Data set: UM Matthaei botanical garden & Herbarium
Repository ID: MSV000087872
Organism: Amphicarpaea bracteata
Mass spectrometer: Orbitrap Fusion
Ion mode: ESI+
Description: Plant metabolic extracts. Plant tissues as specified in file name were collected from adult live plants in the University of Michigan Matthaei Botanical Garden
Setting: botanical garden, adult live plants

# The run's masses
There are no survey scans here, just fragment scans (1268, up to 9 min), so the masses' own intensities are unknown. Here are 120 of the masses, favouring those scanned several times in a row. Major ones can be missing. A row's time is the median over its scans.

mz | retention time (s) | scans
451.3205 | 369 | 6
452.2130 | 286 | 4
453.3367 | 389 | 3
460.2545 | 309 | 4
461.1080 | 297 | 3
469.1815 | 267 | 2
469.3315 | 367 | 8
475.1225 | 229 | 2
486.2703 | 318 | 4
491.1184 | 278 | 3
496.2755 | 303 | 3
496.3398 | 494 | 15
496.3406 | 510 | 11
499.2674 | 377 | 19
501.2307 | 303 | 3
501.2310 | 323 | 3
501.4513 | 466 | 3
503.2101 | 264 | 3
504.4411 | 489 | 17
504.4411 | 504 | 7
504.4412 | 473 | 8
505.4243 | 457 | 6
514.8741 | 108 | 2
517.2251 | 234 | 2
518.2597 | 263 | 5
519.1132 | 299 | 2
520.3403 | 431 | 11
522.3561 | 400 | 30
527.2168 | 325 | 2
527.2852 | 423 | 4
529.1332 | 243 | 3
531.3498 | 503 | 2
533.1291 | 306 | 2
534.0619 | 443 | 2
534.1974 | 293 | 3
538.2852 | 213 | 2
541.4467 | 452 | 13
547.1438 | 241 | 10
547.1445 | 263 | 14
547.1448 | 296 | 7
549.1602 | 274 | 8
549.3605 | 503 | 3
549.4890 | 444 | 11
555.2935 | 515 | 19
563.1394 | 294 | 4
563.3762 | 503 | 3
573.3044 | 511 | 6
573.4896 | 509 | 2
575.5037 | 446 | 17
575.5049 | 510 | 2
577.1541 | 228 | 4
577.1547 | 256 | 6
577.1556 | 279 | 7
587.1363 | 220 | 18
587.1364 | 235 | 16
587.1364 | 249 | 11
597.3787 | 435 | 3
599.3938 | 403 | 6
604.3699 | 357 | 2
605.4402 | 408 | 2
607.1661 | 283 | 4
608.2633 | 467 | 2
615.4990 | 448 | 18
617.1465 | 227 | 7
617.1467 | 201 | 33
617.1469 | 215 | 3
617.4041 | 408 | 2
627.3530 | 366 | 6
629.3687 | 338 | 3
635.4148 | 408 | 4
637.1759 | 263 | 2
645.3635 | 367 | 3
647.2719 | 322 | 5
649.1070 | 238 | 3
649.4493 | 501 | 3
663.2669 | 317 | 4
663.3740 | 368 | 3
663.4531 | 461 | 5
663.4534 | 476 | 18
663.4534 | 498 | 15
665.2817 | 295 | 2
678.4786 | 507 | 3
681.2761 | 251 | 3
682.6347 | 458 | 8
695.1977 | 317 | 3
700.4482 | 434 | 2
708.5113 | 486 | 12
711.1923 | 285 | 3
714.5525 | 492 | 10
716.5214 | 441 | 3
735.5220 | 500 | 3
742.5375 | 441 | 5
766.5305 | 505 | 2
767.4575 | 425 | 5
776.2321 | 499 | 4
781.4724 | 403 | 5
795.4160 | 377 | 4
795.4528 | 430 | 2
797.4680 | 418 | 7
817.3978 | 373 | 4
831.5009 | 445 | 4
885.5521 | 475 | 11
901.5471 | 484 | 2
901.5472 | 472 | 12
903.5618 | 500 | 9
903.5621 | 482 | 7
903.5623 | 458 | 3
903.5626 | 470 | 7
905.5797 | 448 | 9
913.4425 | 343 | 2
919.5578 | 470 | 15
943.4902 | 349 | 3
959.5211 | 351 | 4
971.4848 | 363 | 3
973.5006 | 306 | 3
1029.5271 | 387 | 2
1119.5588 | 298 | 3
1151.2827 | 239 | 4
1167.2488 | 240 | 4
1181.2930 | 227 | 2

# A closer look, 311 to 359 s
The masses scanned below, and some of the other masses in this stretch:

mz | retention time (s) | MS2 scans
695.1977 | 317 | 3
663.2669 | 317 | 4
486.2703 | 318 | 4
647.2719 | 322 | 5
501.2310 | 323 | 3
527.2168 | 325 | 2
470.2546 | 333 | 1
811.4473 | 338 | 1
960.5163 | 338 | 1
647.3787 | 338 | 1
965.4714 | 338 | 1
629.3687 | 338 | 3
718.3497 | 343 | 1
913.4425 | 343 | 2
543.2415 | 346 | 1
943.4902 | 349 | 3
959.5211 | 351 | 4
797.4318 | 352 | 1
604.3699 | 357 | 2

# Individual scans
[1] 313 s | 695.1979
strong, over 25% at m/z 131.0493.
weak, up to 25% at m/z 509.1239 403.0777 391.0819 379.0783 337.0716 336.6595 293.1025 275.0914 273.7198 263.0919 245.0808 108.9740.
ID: Likely formula C35H34O15 ([M+H]+, ion C35H35O15+). A better scan would help confirm this.
Candidates for C35H34O15 [M+H]+, with the chance of each:
- O=C(C=Cc1ccccc1)OC1C(c2c(O)c(C3OCC(O)C(O)C3O)c(O)c3c(=O)cc(-c4ccc(O)cc4)oc23)OC(CO)C(O)C1O (in silico): 0.06
- O=C(C=Cc1ccccc1)OC1C(c2c(O)c(C3OCC(O)C(O)C3O)c3oc(-c4ccc(O)cc4)cc(=O)c3c2O)OC(CO)C(O)C1O (in silico): 0.05
- other: 0.89
Peak formulas, by exact mass:
- 391.0819 = C22H15O7+
- 337.0716 = C19H13O6+
- 293.1025 = C15H17O6+
- 275.0914 = C15H15O5+
- 263.0919 = C14H15O5+
- 245.0808 = C14H13O4+
- 131.0493 = C9H7O+

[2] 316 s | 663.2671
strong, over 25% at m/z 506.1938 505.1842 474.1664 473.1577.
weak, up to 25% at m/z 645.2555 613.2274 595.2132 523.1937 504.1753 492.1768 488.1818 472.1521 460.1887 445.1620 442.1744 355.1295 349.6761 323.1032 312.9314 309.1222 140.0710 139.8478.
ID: Ion formula probably C34H39N4O10+.
Peak formulas, by exact mass:
- 645.2555 = C34H37N4O9+ (loss of H2O)
- 613.2274 = C33H33N4O8+
- 523.1937 = C29H31O9+
- 504.1753 = C27H26N3O7+
- 492.1768 = C26H26N3O7+
- 488.1818 = C27H26N3O6+
- 474.1664 = C26H24N3O6+
- 460.1887 = C26H26N3O5+
- 445.1620 = C22H25N2O8+
- 355.1295 = C19H19N2O5+
- 323.1032 = C18H15N2O4+
- 309.1222 = C18H17N2O3+

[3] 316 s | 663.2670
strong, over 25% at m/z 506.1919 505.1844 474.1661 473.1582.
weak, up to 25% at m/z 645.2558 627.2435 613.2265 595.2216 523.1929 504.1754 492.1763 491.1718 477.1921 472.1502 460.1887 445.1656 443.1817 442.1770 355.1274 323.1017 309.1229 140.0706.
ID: Ion formula probably C34H39N4O10+.
Peak formulas, by exact mass:
- 645.2558 = C34H37N4O9+ (loss of H2O)
- 627.2435 = C34H35N4O8+ (loss of 2 H2O)
- 613.2265 = C33H33N4O8+
- 523.1929 = C27H29N3O8+•
- 506.1919 = C27H28N3O7+
- 504.1754 = C27H26N3O7+
- 492.1763 = C26H26N3O7+
- 491.1718 = C28H27O8+
- 477.1921 = C28H29O7+
- 474.1661 = C26H24N3O6+
- 472.1502 = C26H22N3O6+
- 460.1887 = C26H26N3O5+
- 445.1656 = C27H25O6+
- 442.1770 = C26H24N3O4+
- 323.1017 = C18H15N2O4+
- 309.1229 = C18H17N2O3+
- 140.0706 = C7H10NO2+

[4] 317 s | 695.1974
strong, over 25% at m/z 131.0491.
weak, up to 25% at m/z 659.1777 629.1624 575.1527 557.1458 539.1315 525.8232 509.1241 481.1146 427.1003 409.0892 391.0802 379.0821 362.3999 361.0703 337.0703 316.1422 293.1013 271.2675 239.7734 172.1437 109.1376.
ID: Likely formula C35H34O15 ([M+H]+, ion C35H35O15+).
Candidates for C35H34O15 [M+H]+, with the chance of each:
- O=C(C=Cc1ccccc1)OC1C(c2c(O)c(C3OCC(O)C(O)C3O)c(O)c3c(=O)cc(-c4ccc(O)cc4)oc23)OC(CO)C(O)C1O (in silico): 0.08
- O=C(C=Cc1ccccc1)OC1C(c2c(O)c(C3OCC(O)C(O)C3O)c3oc(-c4ccc(O)cc4)cc(=O)c3c2O)OC(CO)C(O)C1O (in silico): 0.07
- other: 0.85
Peak formulas, by exact mass:
- 659.1777 = C35H31O13+ (loss of 2 H2O)
- 629.1624 = C34H29O12+
- 575.1527 = C31H27O11+
- 557.1458 = C31H25O10+
- 427.1003 = C22H19O9+
- 391.0802 = C22H15O7+
- 379.0821 = C21H15O7+
- 361.0703 = C21H13O6+
- 337.0703 = C19H13O6+
- 293.1013 = C15H17O6+
- 131.0491 = C9H7O+

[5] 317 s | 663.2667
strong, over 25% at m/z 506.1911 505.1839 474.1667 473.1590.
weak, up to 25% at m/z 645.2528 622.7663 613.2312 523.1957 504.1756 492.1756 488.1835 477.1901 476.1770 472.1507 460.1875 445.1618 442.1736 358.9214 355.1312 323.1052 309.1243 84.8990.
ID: Ion formula probably C34H39N4O10+.
Peak formulas, by exact mass:
- 645.2528 = C34H37N4O9+ (loss of H2O)
- 613.2312 = C33H33N4O8+
- 523.1957 = C29H31O9+
- 506.1911 = C27H28N3O7+
- 504.1756 = C27H26N3O7+
- 492.1756 = C26H26N3O7+
- 474.1667 = C26H24N3O6+
- 472.1507 = C26H22N3O6+
- 460.1875 = C26H26N3O5+
- 445.1618 = C22H25N2O8+
- 309.1243 = C18H17N2O3+

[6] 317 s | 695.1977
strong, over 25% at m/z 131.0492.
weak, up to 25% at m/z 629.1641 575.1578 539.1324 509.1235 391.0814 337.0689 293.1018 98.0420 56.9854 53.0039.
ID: Likely formula C35H34O15 ([M+H]+, ion C35H35O15+). Likely class: Flavonoids.
Candidates for C35H34O15 [M+H]+, with the chance of each:
- O=C(C=Cc1ccccc1)OC1C(c2c(O)c(C3OCC(O)C(O)C3O)c(O)c3c(=O)cc(-c4ccc(O)cc4)oc23)OC(CO)C(O)C1O (in silico): 0.08
- O=C(C=Cc1ccccc1)OC1C(c2c(O)c(C3OCC(O)C(O)C3O)c3oc(-c4ccc(O)cc4)cc(=O)c3c2O)OC(CO)C(O)C1O (in silico): 0.07
- other: 0.85
Peak formulas, by exact mass:
- 629.1641 = C34H29O12+
- 575.1578 = C31H27O11+
- 391.0814 = C22H15O7+
- 337.0689 = C19H13O6+
- 293.1018 = C15H17O6+
- 131.0492 = C9H7O+

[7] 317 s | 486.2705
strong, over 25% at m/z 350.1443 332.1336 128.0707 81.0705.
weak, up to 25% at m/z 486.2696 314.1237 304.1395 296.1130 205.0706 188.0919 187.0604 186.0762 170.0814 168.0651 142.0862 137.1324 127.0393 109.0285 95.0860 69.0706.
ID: By mass alone: 137.1324 C10H17+, 95.0860 C7H11+, 81.0705 C6H9+. Candidate ion formulas, none certain: C24H40NO9+, score 0.46. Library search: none.

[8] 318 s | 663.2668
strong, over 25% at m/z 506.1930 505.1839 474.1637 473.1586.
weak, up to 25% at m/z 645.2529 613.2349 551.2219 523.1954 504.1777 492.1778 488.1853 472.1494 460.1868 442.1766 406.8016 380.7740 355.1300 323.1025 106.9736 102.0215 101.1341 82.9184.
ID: Ion formula probably C34H39N4O10+.
Peak formulas, by exact mass:
- 645.2529 = C34H37N4O9+ (loss of H2O)
- 523.1954 = C29H31O9+
- 506.1930 = C27H28N3O7+
- 504.1777 = C27H26N3O7+
- 492.1778 = C26H26N3O7+
- 488.1853 = C32H26NO4+
- 472.1494 = C26H22N3O6+
- 460.1868 = C26H26N3O5+
- 442.1766 = C26H24N3O4+
- 355.1300 = C19H19N2O5+
- 323.1025 = C18H15N2O4+

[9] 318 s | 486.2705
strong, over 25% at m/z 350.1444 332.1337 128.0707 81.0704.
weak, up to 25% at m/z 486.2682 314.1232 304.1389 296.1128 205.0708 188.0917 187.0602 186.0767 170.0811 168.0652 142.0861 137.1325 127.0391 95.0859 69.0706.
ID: By mass alone: 137.1325 C10H17+, 95.0859 C7H11+, 81.0704 C6H9+. Candidate ion formulas, none certain: C24H40NO9+, score 0.46. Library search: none.

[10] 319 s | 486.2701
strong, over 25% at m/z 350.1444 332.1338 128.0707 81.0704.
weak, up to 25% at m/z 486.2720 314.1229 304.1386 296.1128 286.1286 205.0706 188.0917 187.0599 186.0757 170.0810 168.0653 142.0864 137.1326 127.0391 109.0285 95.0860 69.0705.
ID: By mass alone: 137.1326 C10H17+, 95.0860 C7H11+, 81.0704 C6H9+. Candidate ion formulas, none certain: C24H40NO9+, score 0.47. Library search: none.

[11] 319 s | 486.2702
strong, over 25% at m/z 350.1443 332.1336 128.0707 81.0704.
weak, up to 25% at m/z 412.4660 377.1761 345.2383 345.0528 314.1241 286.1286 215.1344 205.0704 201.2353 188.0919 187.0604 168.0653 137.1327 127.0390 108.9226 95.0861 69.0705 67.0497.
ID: Candidate ion formulas, none certain: C24H40NO9+, score 0.52. Under C24H40NO9+: fragment formulas: 350.1443 C14H24NO9+, 332.1336 C14H22NO8+, 314.1241 C14H20NO7+, 205.0704 C8H13O6+, 188.0919 C8H14NO4+, 187.0604 C8H11O5+, 137.1327 C10H17+, 127.0390 C6H7O3+, 95.0861 C7H11+, 81.0704 C6H9+, 69.0705 C5H9+. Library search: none.

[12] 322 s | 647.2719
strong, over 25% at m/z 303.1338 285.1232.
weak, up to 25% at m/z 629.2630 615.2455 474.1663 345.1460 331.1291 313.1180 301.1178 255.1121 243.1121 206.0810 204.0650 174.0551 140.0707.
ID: Ion formula probably C31H44NaO13+. This ion alone may not settle the call.

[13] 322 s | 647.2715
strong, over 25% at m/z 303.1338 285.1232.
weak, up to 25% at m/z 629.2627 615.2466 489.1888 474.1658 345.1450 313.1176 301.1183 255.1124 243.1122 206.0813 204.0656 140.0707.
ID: Candidate ion formulas, none certain: C34H39N4O9+, score 0.11. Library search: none.

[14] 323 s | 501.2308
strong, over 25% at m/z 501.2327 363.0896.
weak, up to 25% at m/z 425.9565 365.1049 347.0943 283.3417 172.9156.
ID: Ion formula probably C22H38NaO11+. Likely class: Fatty Acyls.
Peak formulas, by exact mass:
- 501.2327 = C22H38NaO11+ (precursor)
- 365.1049 = C12H22NaO11+
- 363.0896 = C12H20NaO11+

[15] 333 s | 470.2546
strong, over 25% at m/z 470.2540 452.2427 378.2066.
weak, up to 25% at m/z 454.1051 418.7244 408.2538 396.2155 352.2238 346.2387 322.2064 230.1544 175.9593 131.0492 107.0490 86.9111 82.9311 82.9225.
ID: Mass differences fit H2O to 452.2427. Candidate ion formulas, none certain: C27H36NO6+, score 0.90. Under C27H36NO6+: fragments: 452.2427 C27H34NO5+, 408.2538 C26H34NO3+, 396.2155 C24H30NO4+, 378.2066 C24H28NO3+, 230.1544 C15H20NO+. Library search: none.

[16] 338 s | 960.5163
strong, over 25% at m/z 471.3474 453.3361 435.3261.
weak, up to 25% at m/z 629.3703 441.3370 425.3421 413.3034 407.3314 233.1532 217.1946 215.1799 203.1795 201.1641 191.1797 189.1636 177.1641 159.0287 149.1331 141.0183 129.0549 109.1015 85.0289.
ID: Likely formula C47H74O19 ([M+NH4]+, ion C47H78NO19+). A better scan would help confirm this.
Candidates for C47H74O19 [M+NH4]+, with the chance of each:
- CC1(C)C=C2C3CCC4C5(C)CCC(OC6OC(C(=O)O)C(O)C(OC7OCC(O)C(O)C7O)C6OC6OC(CO)C(O)C(O)C6O)C(C)(C)C5CCC4(C)C3(C)CCC2(C(=O)O)C(O)C1: 0.12
- CC1(C)CCC2(C(=O)O)C(O)CC3(C)C(=CCC4C5(C)CCC(OC6OC(C(=O)O)C(O)C(OC7OCC(O)C(O)C7O)C6OC6OC(CO)C(O)C(O)C6O)C(C)(C)C5CCC43C)C2C1 (in silico): 0.06
- CC1(C)CCC2(C(=O)OC3OC(CO)C(O)C(O)C3O)C(O)CC3(C)C(=CCC4C5(C)CCC(OC6OC(C(=O)O)C(OC7OCC(O)C(O)C7O)C(O)C6O)C(C)(C)C5CCC43C)C2C1: 0.06
- CC1(C)CCC2(C(=O)O)CCC3(C)C(=CCC4C5(C)CCC(OC6OC(C(=O)O)C(O)C(O)C6OC6OC(CO)C(O)C(O)C6OC6OCC(O)C(O)C6O)C(C)(CO)C5CCC43C)C2C1: 0.03
- other: 0.73
Peak formulas, by exact mass:
- 629.3703 = C36H53O9+
- 471.3474 = C30H47O4+
- 453.3361 = C30H45O3+
- 441.3370 = C29H45O3+
- 435.3261 = C30H43O2+
- 425.3421 = C29H45O2+
- 413.3034 = C27H41O3+
- 407.3314 = C29H43O+
- 233.1532 = C15H21O2+
- 217.1946 = C16H25+
- 215.1799 = C16H23+
- 203.1795 = C15H23+
- 201.1641 = C15H21+
- 191.1797 = C14H23+
- 189.1636 = C14H21+
- 177.1641 = C13H21+
- 159.0287 = C6H7O5+
- 149.1331 = C11H17+
- 141.0183 = C6H5O4+
- 129.0549 = C6H9O3+
- 109.1015 = C8H13+
- 85.0289 = C4H5O2+

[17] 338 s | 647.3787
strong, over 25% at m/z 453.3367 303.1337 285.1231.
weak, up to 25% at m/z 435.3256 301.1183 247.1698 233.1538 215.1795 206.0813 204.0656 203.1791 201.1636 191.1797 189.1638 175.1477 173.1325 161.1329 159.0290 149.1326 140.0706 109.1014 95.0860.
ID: Ion formula probably C36H55O10+. Some main peaks are unassigned, so the spectrum may be mixed.

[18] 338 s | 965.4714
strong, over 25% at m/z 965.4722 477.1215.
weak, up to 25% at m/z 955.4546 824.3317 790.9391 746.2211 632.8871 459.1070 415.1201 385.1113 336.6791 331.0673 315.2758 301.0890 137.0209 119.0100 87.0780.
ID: Appears at about the same time as scan 16, and together they fit one molecule, C47H74O19, as [M+NH4]+ there and [M+Na]+ here. That would make the ion C47H74NaO19+.
Peak formulas, by exact mass:
- 965.4722 = C47H74NaO19+ (precursor)
- 301.0890 = C11H18NaO8+
- 137.0209 = C5H6NaO3+

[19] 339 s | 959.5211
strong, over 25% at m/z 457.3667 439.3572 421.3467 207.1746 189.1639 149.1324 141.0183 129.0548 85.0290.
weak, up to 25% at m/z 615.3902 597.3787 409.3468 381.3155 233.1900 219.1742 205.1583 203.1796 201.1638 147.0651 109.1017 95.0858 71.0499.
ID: Likely formula C48H78O19 ([M+H]+, ion C48H79O19+).
Candidates for C48H78O19 [M+H]+, with the chance of each:
- CC1OC(OC2C(OC3C(OC4CCC5(C)C(CCC6(C)C5CC=C5C7CC(C)(CO)CC(O)C7(C)CCC56C)C4(C)CO)OC(C(=O)O)C(O)C3O)OC(CO)C(O)C2O)C(O)C(O)C1O: 0.20
- soyasaponin A3, CC1OC(OC2C(OC3C(OC4CCC5(C)C(CCC6(C)C5CC=C5C7CC(C)(C)C(O)C(O)C7(C)CCC56C)C4(C)CO)OC(C(=O)O)C(O)C3O)OC(CO)C(O)C2O)C(O)C(O)C1O: 0.10
- other: 0.70
Peak formulas, by exact mass:
- 615.3902 = C36H55O8+
- 597.3787 = C36H53O7+
- 457.3667 = C30H49O3+
- 439.3572 = C30H47O2+
- 421.3467 = C30H45O+
- 409.3468 = C29H45O+
- 381.3155 = C27H41O+
- 233.1900 = C16H25O+
- 219.1742 = C15H23O+
- 207.1746 = C14H23O+
- 205.1583 = C14H21O+
- 203.1796 = C15H23+
- 201.1638 = C15H21+
- 189.1639 = C14H21+
- 149.1324 = C11H17+
- 147.0651 = C6H11O4+
- 141.0183 = C6H5O4+
- 129.0548 = C6H9O3+
- 109.1017 = C8H13+
- 95.0858 = C7H11+
- 85.0290 = C4H5O2+
- 71.0499 = C4H7O+

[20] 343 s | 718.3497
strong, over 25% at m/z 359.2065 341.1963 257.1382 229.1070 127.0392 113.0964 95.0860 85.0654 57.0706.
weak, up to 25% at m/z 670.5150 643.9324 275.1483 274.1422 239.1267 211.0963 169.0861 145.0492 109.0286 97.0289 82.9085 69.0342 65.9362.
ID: By mass alone: 97.0289 C5H5O2+, 95.0860 C7H11+, 85.0654 C5H9O+, 69.0342 C4H5O+, 57.0706 C4H9+. Candidate ion formulas, none certain: C30H56NO18+, score 0.19. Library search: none.

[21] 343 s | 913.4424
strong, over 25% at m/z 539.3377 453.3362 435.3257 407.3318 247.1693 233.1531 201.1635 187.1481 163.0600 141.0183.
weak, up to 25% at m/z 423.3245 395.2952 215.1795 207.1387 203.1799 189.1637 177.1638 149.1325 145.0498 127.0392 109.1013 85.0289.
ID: Likely formula C45H68O19 ([M+H]+, ion C45H69O19+).
Peak formulas, by exact mass:
- 539.3377 = C33H47O6+
- 453.3362 = C30H45O3+
- 435.3257 = C30H43O2+
- 423.3245 = C29H43O2+
- 407.3318 = C29H43O+
- 395.2952 = C27H39O2+
- 247.1693 = C16H23O2+
- 233.1531 = C15H21O2+
- 215.1795 = C16H23+
- 207.1387 = C13H19O2+
- 203.1799 = C15H23+
- 201.1635 = C15H21+
- 189.1637 = C14H21+
- 187.1481 = C14H19+
- 177.1638 = C13H21+
- 163.0600 = C6H11O5+
- 149.1325 = C11H17+
- 145.0498 = C6H9O4+
- 141.0183 = C6H5O4+
- 127.0392 = C6H7O3+
- 109.1013 = C8H13+
- 85.0289 = C4H5O2+

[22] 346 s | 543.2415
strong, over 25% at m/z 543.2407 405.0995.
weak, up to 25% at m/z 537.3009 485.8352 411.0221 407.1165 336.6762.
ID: Ion formula probably C24H40NaO12+.
Peak formulas, by exact mass:
- 543.2407 = C24H40NaO12+ (precursor)
- 405.0995 = C14H22NaO12+

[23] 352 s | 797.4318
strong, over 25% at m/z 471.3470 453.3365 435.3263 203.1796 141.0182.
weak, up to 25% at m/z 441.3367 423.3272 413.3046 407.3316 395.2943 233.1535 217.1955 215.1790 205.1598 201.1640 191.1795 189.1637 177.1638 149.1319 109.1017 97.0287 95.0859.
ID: Likely formula C41H64O15 ([M+H]+, ion C41H65O15+).
Peak formulas, by exact mass:
- 471.3470 = C30H47O4+
- 453.3365 = C30H45O3+
- 441.3367 = C29H45O3+
- 435.3263 = C30H43O2+
- 423.3272 = C29H43O2+
- 413.3046 = C27H41O3+
- 407.3316 = C29H43O+
- 395.2943 = C27H39O2+
- 233.1535 = C15H21O2+
- 217.1955 = C16H25+
- 215.1790 = C16H23+
- 205.1598 = C14H21O+
- 203.1796 = C15H23+
- 201.1640 = C15H21+
- 191.1795 = C14H23+
- 189.1637 = C14H21+
- 177.1638 = C13H21+
- 149.1319 = C11H17+
- 141.0182 = C6H5O4+
- 109.1017 = C8H13+
- 97.0287 = C5H5O2+
- 95.0859 = C7H11+

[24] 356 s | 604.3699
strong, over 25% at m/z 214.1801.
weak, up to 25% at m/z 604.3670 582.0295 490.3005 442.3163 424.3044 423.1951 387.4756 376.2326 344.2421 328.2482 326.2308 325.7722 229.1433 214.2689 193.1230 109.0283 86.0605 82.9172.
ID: Candidate ion formulas, none certain: C30H54NO11+, score 0.47. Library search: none.

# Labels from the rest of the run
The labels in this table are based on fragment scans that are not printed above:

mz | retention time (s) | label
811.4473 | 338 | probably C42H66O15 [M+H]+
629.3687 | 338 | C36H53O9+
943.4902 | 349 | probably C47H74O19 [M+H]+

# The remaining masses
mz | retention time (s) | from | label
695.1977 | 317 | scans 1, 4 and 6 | probably C35H34O15 [M+H]+
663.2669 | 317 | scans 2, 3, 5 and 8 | tentatively C34H39N4O10+
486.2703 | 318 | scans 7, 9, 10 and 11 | not assigned
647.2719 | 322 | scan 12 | tentatively C31H44NaO13+
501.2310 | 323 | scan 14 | tentatively C22H38NaO11+
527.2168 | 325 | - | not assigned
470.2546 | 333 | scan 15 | not assigned
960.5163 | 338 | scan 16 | probably C47H74O19 [M+NH4]+
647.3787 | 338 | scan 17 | tentatively C36H55O10+ (the spectrum may be mixed)
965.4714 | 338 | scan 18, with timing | probably [M+Na]+ of the molecule that gives 960.5163 (C47H74O19)
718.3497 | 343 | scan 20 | not assigned
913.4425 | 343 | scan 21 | probably C45H68O19 [M+H]+
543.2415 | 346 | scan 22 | tentatively C24H40NaO12+
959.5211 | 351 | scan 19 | probably C48H78O19 [M+H]+
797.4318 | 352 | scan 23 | probably C41H64O15 [M+H]+
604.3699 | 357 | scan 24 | not assigned

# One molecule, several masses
- At 338 s, 2 masses probably come from one molecule, C47H74O19: 960.5163 [M+NH4]+ and 965.4714 [M+Na]+.